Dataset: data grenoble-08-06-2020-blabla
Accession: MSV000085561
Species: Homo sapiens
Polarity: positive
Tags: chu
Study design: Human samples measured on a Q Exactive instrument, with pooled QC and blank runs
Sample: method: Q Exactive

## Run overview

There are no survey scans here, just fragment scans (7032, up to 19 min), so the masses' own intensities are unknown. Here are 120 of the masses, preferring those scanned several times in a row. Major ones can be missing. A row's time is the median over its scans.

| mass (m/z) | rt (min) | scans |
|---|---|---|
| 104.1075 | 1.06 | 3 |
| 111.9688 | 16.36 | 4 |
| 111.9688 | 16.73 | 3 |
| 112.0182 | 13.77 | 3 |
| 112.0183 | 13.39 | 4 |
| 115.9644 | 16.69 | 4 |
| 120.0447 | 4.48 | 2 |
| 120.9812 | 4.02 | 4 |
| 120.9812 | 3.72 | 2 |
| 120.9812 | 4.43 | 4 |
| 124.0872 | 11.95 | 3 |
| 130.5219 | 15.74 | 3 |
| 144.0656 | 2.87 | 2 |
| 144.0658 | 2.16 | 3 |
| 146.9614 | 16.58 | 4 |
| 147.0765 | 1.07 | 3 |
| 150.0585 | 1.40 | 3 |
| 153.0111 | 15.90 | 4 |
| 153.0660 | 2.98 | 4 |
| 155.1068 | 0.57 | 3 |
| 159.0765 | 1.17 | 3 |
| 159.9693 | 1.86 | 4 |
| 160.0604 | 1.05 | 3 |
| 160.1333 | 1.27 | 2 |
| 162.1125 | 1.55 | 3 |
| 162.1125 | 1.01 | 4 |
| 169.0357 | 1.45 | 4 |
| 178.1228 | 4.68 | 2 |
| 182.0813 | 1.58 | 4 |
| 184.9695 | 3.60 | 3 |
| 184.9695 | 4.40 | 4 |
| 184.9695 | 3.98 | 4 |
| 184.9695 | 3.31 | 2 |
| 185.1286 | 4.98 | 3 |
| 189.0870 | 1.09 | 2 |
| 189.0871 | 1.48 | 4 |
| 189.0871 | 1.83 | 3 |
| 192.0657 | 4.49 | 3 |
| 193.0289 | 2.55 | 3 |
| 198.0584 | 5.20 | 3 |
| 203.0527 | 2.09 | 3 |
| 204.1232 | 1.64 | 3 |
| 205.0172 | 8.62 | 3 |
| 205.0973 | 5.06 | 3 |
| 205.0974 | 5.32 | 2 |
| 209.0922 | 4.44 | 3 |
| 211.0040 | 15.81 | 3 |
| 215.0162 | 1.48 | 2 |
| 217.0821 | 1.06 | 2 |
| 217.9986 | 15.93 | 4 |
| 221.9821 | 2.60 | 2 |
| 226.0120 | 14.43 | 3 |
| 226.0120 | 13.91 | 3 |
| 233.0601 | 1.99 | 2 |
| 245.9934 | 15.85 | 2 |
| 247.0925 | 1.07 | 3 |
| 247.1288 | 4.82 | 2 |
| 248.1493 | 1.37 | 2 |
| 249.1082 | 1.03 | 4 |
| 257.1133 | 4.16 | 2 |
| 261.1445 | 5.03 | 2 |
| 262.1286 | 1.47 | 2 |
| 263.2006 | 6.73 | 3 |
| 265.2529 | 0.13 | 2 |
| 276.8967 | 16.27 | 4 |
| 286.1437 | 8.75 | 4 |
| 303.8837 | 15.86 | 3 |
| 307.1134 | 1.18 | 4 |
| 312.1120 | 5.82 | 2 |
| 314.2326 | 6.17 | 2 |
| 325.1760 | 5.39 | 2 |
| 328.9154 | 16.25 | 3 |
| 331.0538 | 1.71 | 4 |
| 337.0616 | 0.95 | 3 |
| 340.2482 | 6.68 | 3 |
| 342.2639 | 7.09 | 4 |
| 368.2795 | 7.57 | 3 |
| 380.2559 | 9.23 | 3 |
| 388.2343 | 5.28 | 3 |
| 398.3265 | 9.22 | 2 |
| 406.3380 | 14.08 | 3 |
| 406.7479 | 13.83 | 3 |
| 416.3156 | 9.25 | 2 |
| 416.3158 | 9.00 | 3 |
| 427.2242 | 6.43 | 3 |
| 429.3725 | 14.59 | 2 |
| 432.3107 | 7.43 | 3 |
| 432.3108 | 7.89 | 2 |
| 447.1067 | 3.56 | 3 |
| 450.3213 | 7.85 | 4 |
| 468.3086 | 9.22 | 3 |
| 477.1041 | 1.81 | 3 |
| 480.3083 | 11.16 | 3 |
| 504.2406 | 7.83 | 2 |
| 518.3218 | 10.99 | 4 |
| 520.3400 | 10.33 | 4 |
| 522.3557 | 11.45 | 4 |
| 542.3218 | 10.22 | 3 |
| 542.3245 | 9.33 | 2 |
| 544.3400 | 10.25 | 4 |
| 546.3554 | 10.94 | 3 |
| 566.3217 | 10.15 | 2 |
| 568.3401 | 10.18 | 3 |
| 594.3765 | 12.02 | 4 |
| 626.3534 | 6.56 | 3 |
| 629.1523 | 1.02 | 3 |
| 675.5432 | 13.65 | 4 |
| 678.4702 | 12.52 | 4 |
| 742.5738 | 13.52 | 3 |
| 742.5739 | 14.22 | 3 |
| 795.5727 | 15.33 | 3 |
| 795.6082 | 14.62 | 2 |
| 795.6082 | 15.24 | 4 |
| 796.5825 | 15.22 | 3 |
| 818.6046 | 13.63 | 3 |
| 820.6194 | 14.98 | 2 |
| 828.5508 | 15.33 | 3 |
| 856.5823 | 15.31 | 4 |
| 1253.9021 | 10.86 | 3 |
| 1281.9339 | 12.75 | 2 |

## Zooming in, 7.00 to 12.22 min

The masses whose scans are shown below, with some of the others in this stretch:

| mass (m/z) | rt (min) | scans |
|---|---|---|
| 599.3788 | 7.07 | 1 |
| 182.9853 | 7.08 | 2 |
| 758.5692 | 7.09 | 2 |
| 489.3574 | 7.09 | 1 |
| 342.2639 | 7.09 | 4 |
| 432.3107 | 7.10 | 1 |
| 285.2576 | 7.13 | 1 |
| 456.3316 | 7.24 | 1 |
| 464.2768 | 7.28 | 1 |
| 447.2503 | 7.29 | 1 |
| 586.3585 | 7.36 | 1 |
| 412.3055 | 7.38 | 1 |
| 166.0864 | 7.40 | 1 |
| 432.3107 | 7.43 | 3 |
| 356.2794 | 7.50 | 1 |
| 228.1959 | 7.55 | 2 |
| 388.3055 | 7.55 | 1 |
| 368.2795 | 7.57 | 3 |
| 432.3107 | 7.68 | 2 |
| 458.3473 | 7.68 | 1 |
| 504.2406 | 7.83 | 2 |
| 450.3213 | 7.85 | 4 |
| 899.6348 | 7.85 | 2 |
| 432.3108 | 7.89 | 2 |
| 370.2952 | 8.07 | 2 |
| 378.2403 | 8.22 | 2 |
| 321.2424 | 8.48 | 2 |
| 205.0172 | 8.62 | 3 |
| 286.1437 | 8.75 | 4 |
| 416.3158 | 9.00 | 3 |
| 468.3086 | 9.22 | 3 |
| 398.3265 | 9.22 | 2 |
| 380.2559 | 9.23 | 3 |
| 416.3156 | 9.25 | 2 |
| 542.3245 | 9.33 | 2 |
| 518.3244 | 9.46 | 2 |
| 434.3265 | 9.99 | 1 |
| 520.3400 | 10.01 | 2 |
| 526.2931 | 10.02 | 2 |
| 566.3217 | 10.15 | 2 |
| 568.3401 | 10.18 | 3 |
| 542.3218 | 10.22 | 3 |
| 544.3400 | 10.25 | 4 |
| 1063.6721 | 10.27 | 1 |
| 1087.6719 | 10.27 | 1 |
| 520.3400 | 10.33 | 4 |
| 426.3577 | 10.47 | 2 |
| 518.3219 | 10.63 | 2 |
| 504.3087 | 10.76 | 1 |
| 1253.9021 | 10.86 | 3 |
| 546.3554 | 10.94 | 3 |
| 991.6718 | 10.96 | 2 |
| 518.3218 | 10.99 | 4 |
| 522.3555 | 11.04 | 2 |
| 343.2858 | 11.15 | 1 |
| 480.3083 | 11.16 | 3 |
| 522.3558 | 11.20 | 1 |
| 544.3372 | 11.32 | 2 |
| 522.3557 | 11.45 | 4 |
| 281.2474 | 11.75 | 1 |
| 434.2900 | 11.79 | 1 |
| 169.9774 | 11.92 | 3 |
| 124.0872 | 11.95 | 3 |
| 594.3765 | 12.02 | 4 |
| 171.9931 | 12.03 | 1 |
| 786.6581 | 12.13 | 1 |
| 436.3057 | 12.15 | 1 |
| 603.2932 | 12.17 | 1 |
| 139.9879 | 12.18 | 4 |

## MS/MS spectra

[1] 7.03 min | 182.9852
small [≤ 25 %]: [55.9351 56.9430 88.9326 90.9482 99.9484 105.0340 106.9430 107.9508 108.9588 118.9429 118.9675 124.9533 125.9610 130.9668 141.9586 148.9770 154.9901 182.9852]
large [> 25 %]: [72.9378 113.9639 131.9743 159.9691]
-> Likely inorganic or metal-containing ion. Estimated probability 0.80.

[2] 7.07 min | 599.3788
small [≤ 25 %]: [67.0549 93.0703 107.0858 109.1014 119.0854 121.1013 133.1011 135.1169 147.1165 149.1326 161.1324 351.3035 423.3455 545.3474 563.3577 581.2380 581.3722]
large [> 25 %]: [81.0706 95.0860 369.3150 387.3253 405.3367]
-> Likely formula C32H54O10 ([M+H]+, ion C32H55O10+). Estimated probability 0.76. Class: Steroids and steroid derivatives.
Annotated peaks:
m/z 581.3722 C32H53O9+ (loss of H2O)
m/z 405.3367 C26H45O3+
m/z 161.1324 C12H17+
m/z 149.1326 C11H17+
m/z 147.1165 C11H15+
m/z 135.1169 C10H15+
m/z 133.1011 C10H13+
m/z 121.1013 C9H13+
m/z 119.0854 C9H11+
m/z 109.1014 C8H13+
m/z 107.0858 C8H11+
m/z 95.0860 C7H11+
m/z 93.0703 C7H9+
m/z 81.0706 C6H9+
m/z 67.0549 C5H7+

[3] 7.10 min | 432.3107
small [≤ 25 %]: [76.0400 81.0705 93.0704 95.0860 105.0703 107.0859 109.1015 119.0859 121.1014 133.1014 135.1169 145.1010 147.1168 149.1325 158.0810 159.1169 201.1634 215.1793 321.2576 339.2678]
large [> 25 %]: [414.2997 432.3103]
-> [M+H-H2O]+ of Glycoursodeoxycholic acid (C26H43NO5); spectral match. CC(CCC(=O)NCC(=O)O)C1CCC2C3C(O)CC4CC(O)CCC4(C)C3CCC12C.
Annotated peaks:
m/z 432.3103 precursor
m/z 215.1793 C16H23+
m/z 159.1169 C12H15+
m/z 158.0810 C7H12NO3+ (piece *C(C)CCC(=O)NCC(=O)O)
m/z 149.1325 C11H17+
m/z 147.1168 C11H15+
m/z 145.1010 C11H13+
m/z 135.1169 C10H15+
m/z 133.1014 C10H13+
m/z 121.1014 C9H13+
m/z 119.0859 C9H11+
m/z 109.1015 C8H13+
m/z 107.0859 C8H11+
m/z 105.0703 C8H9+
m/z 95.0860 C7H11+
m/z 93.0704 C7H9+
m/z 81.0705 C6H9+
m/z 76.0400 C2H6NO2+

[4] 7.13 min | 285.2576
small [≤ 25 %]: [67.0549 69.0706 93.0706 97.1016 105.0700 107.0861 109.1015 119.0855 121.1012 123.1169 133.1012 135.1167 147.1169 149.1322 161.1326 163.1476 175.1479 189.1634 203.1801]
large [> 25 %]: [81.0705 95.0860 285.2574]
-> Ion formula C21H33+; adduct and structure open. Estimated probability 1.00. Class: Steroids and steroid derivatives.
Possible structures (probability):
pregnanediol, CC(O)C1CCC2C3CCC4CC(O)CCC4(C)C3CCC12C as [M+H-2H2O]+ (0.46)
5alpha-pregnene-3beta-ol, C=CC1CCC2C3CCC4CC(O)CCC4(C)C3CCC12C as [M+H-H2O]+ (0.04)
something else (0.50)
Annotated peaks:
m/z 285.2574 precursor
m/z 203.1801 C15H23+ (loss of C6H10)
m/z 175.1479 C13H19+
m/z 161.1326 C12H17+
m/z 149.1322 C11H17+
m/z 147.1169 C11H15+
m/z 135.1167 C10H15+
m/z 133.1012 C10H13+
m/z 123.1169 C9H15+
m/z 121.1012 C9H13+
m/z 119.0855 C9H11+
m/z 109.1015 C8H13+
m/z 107.0861 C8H11+
m/z 105.0700 C8H9+
m/z 97.1016 C7H13+
m/z 95.0860 C7H11+
m/z 93.0706 C7H9+
m/z 81.0705 C6H9+
m/z 69.0706 C5H9+
m/z 67.0549 C5H7+

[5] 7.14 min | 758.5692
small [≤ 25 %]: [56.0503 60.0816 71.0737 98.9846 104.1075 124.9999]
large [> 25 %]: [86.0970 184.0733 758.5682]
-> Lipid: PC 34:2 (C42H80NO8P, [M+H]+).
Annotated peaks:
m/z 758.5682 precursor
m/z 184.0733 C5H15NO4P+
m/z 124.9999 C2H6O4P+
m/z 86.0970 C5H12N+
m/z 60.0816 C3H10N+

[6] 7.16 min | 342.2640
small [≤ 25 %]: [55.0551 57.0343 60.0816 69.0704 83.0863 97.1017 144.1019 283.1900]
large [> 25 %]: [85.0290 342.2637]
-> Fragments are those of a acylcarnitine. Mass fits CAR 12:1, C19H35NO4, as [M+H]+.
Annotated peaks:
m/z 342.2637 precursor
m/z 85.0290 C4H5O2+
m/z 60.0816 C3H10N+

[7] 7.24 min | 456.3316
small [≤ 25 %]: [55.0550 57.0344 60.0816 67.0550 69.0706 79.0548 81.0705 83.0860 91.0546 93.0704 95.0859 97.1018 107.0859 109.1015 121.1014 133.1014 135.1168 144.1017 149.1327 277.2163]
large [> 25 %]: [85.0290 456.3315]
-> acylcarnitine; CAR 18:2;O2; C25H45NO6; [M+H]+. Only the carbons, unsaturation and extra oxygens of the chain are known.
Annotated peaks:
m/z 456.3315 precursor
m/z 277.2163 C18H29O2+
m/z 144.1017 C7H14NO2+
m/z 135.1168 C10H15+
m/z 121.1014 C9H13+
m/z 107.0859 C8H11+
m/z 95.0859 C7H11+
m/z 93.0704 C7H9+
m/z 85.0290 C4H5O2+
m/z 83.0860 C6H11+
m/z 81.0705 C6H9+
m/z 79.0548 C6H7+
m/z 69.0706 C5H9+
m/z 67.0550 C5H7+
m/z 60.0816 C3H10N+

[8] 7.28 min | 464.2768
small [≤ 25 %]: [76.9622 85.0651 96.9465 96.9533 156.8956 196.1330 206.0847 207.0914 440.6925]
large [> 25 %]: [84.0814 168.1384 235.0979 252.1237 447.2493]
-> Ion formula C25H34N7O2+; adduct and structure open. Another ion of the same compound would help confirm this. Estimated probability 0.96.
Annotated peaks:
m/z 235.0979 C14H11N4+
m/z 168.1384 C10H18NO+
m/z 84.0814 C5H10N+

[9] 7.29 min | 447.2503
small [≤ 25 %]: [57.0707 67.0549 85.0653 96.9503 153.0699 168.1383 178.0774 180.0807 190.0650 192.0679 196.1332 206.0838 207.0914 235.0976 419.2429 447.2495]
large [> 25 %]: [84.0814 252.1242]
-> Likely CCCCC(=O)NC1(C(=O)NCc2ccc(-c3ccccc3-c3nn[nH]n3)cc2)CCCC1 (C25H30N6O2, [M+H]+). Estimated probability 0.73. Class: Benzene and substituted derivatives.
Possible structures for C25H30N6O2 [M+H]+ (probability):
CCCCC(=O)NC1(C(=O)NCc2ccc(-c3ccccc3-c3nn[nH]n3)cc2)CCCC1 (0.73)
something else (0.27)
Annotated peaks:
m/z 447.2495 precursor
m/z 196.1332 C11H18NO2+ (piece *C(=O)C1(NC(=O)CCCC)CCCC1)
m/z 190.0650 C14H8N+
m/z 180.0807 C13H10N+
m/z 168.1383 C10H18NO+ (piece *C1(NC(=O)CCCC)CCCC1)
m/z 84.0814 C5H10N+

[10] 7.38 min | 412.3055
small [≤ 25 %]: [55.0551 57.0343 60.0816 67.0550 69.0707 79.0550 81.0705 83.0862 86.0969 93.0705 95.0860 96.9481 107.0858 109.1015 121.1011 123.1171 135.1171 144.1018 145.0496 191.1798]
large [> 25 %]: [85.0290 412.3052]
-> Level 3: CAR 16:2;O | C23H41NO5 | [M+H]+.
Annotated peaks:
m/z 412.3052 precursor
m/z 144.1018 C7H14NO2+
m/z 95.0860 C7H11+
m/z 85.0290 C4H5O2+
m/z 81.0705 C6H9+
m/z 67.0550 C5H7+
m/z 60.0816 C3H10N+

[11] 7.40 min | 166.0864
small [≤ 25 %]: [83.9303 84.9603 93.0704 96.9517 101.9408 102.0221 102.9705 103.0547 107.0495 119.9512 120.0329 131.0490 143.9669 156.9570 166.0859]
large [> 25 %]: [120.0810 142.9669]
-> Likely formula C9H11NO2 ([M+H]+, ion C9H12NO2+). Estimated probability 0.97. Class: Carboxylic acids and derivatives.
Possible structures for C9H11NO2 [M+H]+ (probability):
Phenylalanine, NC(Cc1ccccc1)C(=O)O (0.44)
something else (0.56)
Annotated peaks:
m/z 166.0859 precursor
m/z 120.0810 C8H10N+ (loss of CH2O2)
m/z 103.0547 C8H7+ (loss of CH5NO2)

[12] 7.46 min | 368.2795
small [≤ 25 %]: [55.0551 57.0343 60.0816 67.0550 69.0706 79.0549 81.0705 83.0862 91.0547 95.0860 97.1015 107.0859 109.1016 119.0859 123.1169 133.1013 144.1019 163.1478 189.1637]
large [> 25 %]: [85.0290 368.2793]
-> Ion formula C21H38NO4+; adduct and structure open. Estimated probability 1.00. Class: Fatty Acyls.
Annotated peaks:
m/z 368.2793 precursor
m/z 85.0290 C4H5O2+
m/z 81.0705 C6H9+
m/z 60.0816 C3H10N+

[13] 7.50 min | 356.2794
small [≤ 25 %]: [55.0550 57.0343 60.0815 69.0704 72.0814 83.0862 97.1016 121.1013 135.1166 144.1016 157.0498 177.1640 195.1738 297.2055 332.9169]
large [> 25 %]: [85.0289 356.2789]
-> CAR 13:1, C20H37NO4, [M+H]+; acylcarnitine by its class-specific fragments. Double-bond position and branching are not determined.
Annotated peaks:
m/z 356.2789 precursor
m/z 85.0289 C4H5O2+
m/z 60.0815 C3H10N+

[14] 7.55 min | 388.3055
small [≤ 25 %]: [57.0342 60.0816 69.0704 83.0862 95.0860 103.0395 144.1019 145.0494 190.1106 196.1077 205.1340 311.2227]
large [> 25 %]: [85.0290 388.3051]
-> CAR 14:0;O, C21H41NO5, [M+H]+; acylcarnitine by its class-specific fragments. The places of the oxygens and of any double bond are not determined.
Annotated peaks:
m/z 388.3051 precursor
m/z 145.0494 C6H9O4+
m/z 85.0290 C4H5O2+
m/z 60.0816 C3H10N+

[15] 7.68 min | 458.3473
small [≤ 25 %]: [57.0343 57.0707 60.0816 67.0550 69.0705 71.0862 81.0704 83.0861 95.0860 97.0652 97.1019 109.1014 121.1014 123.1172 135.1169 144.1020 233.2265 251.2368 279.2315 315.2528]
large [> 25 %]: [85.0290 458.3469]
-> [M+H]+ of CAR 18:1;O2, C25H47NO6 (rule-based lipid annotation).
Annotated peaks:
m/z 458.3469 precursor
m/z 144.1020 C7H14NO2+
m/z 95.0860 C7H11+
m/z 85.0290 C4H5O2+
m/z 81.0704 C6H9+
m/z 60.0816 C3H10N+

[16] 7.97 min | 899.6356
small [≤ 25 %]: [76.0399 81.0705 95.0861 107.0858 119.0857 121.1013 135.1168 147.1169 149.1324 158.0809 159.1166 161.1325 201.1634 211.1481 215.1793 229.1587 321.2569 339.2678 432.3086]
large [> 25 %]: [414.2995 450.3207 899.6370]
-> Ion formula C52H87N2O10+; adduct and structure open. Estimated probability 1.00. Class: Steroids and steroid derivatives.
Annotated peaks:
m/z 899.6370 precursor
m/z 229.1587 C16H21O+
m/z 215.1793 C16H23+
m/z 211.1481 C16H19+
m/z 161.1325 C12H17+
m/z 159.1166 C12H15+
m/z 158.0809 C7H12NO3+
m/z 149.1324 C11H17+
m/z 147.1169 C11H15+
m/z 135.1168 C10H15+
m/z 121.1013 C9H13+
m/z 119.0857 C9H11+
m/z 107.0858 C8H11+
m/z 95.0861 C7H11+
m/z 81.0705 C6H9+
m/z 76.0399 C2H6NO2+

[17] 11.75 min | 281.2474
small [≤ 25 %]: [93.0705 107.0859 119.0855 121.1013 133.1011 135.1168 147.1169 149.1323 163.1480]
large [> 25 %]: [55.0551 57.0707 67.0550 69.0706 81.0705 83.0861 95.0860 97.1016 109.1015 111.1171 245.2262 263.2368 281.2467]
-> Neutral losses: H2O to 263.2368, 2 H2O to 245.2262. Formula candidates: C18H33O2+, score 0.94. Under C18H33O2+: fragment formulas: 163.1480 C12H19+, 149.1323 C11H17+, 147.1169 C11H15+, 135.1168 C10H15+, 133.1011 C10H13+, 121.1013 C9H13+, 119.0855 C9H11+, 111.1171 C8H15+, 109.1015 C8H13+, 107.0859 C8H11+, 97.1016 C7H13+, 95.0860 C7H11+, 93.0705 C7H9+, 83.0861 C6H11+, 81.0705 C6H9+, 69.0706 C5H9+, 67.0550 C5H7+, 57.0707 C4H9+, 55.0551 C4H7+.

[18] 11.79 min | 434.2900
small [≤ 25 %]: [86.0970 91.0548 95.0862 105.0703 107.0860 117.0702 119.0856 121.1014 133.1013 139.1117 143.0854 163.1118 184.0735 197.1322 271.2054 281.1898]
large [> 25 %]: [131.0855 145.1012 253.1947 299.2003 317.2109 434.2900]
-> Likely formula C25H36O5 ([M+NH4]+, ion C25H40NO5+).

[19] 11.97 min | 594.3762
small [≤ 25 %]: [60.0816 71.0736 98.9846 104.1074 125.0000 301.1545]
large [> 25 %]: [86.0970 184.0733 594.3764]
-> Probably PC 21:1;O, C29H57NO9P, as [M]+. Estimated probability 0.85.
Annotated peaks:
m/z 594.3764 precursor
m/z 184.0733 C5H15NO4P+
m/z 125.0000 C2H6O4P+
m/z 86.0970 C5H12N+
m/z 60.0816 C3H10N+

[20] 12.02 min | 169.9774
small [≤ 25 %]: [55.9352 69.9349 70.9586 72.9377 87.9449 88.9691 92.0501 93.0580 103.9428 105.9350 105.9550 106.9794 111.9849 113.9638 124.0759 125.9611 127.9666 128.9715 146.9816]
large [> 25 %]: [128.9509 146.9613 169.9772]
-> Likely inorganic or metal-containing ion. Estimated probability 0.80.

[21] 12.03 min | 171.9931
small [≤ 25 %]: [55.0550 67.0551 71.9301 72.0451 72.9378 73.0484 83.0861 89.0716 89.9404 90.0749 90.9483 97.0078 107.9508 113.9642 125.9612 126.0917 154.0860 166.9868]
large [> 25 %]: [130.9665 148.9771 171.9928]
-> Likely inorganic or metal-containing ion. Estimated probability 0.80.

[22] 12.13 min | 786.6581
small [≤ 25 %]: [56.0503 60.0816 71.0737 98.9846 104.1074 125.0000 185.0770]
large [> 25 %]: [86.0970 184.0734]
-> Probably SM 40:2;O2, C45H89N2O6P, as [M+H]+. The selected precursor is its M+1 isotope peak. Estimated probability 0.83.

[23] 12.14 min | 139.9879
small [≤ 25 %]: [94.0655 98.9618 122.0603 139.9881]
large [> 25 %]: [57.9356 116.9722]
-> Likely inorganic or metal-containing ion. Estimated probability 0.80.

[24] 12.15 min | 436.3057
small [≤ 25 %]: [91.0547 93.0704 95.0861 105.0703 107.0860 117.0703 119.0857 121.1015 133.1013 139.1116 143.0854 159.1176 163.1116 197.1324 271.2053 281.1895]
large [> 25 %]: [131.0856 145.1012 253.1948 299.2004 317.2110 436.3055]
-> Likely formula C25H38O5 ([M+NH4]+, ion C25H42NO5+).

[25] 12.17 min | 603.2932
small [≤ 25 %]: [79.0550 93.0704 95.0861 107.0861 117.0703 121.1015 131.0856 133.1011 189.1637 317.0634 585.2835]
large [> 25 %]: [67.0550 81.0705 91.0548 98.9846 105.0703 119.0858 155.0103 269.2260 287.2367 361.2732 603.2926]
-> Best ion formula, uncertain: C29H48O11P+. Estimated probability 0.69.
Annotated peaks:
m/z 603.2926 precursor
m/z 585.2835 C29H46O10P+ (loss of H2O)
m/z 317.0634 C9H18O10P+
m/z 189.1637 C14H21+
m/z 155.0103 C3H8O5P+
m/z 133.1011 C10H13+
m/z 131.0856 C10H11+
m/z 121.1015 C9H13+
m/z 119.0858 C9H11+
m/z 117.0703 C9H9+
m/z 107.0861 C8H11+
m/z 105.0703 C8H9+
m/z 98.9846 H4O4P+
m/z 95.0861 C7H11+
m/z 93.0704 C7H9+
m/z 91.0548 C7H7+
m/z 81.0705 C6H9+
m/z 79.0550 C6H7+
m/z 67.0550 C5H7+

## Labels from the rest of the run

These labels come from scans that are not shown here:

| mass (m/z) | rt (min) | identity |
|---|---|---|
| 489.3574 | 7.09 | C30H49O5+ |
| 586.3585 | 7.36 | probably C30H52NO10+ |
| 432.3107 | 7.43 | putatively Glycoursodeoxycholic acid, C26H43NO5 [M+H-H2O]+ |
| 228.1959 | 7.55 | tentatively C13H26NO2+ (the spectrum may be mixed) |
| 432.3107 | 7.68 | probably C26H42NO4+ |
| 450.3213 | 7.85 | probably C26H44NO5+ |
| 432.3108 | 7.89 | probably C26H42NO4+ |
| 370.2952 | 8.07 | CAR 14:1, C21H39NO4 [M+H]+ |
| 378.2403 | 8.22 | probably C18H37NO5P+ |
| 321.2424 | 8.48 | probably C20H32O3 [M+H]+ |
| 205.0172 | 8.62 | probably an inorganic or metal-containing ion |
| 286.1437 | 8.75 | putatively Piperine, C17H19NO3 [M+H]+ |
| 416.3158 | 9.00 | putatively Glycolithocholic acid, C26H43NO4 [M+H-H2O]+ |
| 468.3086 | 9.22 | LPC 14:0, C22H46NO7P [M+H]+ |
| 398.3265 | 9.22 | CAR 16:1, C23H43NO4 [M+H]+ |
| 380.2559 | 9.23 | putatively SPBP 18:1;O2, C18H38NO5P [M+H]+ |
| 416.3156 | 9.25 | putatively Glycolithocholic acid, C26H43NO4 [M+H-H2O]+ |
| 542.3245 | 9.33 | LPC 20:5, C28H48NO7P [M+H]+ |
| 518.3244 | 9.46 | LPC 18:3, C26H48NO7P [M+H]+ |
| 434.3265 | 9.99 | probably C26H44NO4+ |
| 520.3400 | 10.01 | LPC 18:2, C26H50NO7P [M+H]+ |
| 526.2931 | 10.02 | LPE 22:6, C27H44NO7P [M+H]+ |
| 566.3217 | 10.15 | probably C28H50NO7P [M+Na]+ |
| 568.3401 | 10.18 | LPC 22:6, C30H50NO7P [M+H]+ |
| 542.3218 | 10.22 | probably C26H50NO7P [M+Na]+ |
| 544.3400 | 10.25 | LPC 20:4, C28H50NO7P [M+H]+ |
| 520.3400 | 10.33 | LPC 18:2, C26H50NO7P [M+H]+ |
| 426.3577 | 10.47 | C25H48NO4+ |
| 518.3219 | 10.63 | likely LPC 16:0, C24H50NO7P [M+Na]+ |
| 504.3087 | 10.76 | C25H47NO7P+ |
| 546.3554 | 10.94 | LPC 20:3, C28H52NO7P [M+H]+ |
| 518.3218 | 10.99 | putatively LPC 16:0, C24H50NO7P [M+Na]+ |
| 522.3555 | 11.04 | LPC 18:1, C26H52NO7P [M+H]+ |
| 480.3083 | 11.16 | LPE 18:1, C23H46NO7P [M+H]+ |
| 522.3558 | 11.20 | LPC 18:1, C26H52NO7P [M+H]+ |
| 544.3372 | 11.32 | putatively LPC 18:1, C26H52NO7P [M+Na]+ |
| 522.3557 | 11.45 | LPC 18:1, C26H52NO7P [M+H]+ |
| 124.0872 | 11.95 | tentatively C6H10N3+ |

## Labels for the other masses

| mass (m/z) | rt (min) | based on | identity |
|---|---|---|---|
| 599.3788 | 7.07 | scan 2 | probably C32H54O10 [M+H]+ |
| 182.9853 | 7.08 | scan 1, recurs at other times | probably an inorganic or metal-containing ion (perhaps background, or a peak's tail) |
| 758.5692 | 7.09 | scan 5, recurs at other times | PC 34:2, C42H80NO8P [M+H]+ (perhaps background, or a peak's tail) |
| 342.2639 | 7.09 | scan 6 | CAR 12:1, C19H35NO4 [M+H]+ |
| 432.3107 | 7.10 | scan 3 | putatively Glycoursodeoxycholic acid, C26H43NO5 [M+H-H2O]+ |
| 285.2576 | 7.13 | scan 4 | C21H33+ |
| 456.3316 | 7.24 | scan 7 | CAR 18:2;O2, C25H45NO6 [M+H]+ |
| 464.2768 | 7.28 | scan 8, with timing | probably [M+NH4]+ of the molecule that gives 447.2503 (C25H30N6O2) |
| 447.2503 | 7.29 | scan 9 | likely CCCCC(=O)NC1(C(=O)NCc2ccc(-c3ccccc3-c3nn[nH]n3)cc2)CCCC1, C25H30N6O2 [M+H]+ |
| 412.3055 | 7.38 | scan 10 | CAR 16:2;O, C23H41NO5 [M+H]+ |
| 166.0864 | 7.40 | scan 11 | probably C9H11NO2 [M+H]+ |
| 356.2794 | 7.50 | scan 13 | CAR 13:1, C20H37NO4 [M+H]+ |
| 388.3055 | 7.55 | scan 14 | CAR 14:0;O, C21H41NO5 [M+H]+ |
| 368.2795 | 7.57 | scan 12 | C21H38NO4+ |
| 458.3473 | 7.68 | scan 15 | CAR 18:1;O2, C25H47NO6 [M+H]+ |
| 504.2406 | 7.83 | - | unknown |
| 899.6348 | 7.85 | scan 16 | C52H87N2O10+ |
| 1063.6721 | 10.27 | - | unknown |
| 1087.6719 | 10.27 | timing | probably [2M+H]+ of the molecule that gives 544.3400 (LPC 20:4) |
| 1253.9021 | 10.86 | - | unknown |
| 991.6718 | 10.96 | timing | probably [2M+H]+ of the molecule that gives 518.3218 (putatively LPC 16:0) |
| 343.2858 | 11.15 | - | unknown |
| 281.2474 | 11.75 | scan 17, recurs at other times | unknown (perhaps background, or a peak's tail) |
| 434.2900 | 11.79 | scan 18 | probably C25H36O5 [M+NH4]+ |
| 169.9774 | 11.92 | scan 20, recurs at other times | probably an inorganic or metal-containing ion (perhaps background, or a peak's tail) |
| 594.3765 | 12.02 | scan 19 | likely PC 21:1;O, C29H57NO9P [M]+ |
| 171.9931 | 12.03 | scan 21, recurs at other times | probably an inorganic or metal-containing ion (perhaps background, or a peak's tail) |
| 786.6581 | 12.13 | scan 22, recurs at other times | perhaps an isotope peak of C45H90N2O6P+ (perhaps background, or a peak's tail) |
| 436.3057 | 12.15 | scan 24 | probably C25H38O5 [M+NH4]+ |
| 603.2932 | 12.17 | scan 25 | tentatively C29H48O11P+ |
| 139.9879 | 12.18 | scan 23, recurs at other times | probably an inorganic or metal-containing ion (perhaps background, or a peak's tail) |

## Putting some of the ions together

- At 7.29 min, 2 masses probably come from one molecule, likely CCCCC(=O)NC1(C(=O)NCc2ccc(-c3ccccc3-c3nn[nH]n3)cc2)CCCC1 (C25H30N6O2): 447.2503 [M+H]+ and 464.2768 [M+NH4]+.
- At 10.25 min, 2 masses probably come from one molecule, LPC 20:4 (C28H50NO7P): 544.3400 [M+H]+ and 1087.6719 [2M+H]+.
- At 10.99 min, 2 masses probably come from one molecule, putatively LPC 16:0 (C24H50NO7P): 518.3218 [M+Na]+ and 991.6718 [2M+H]+.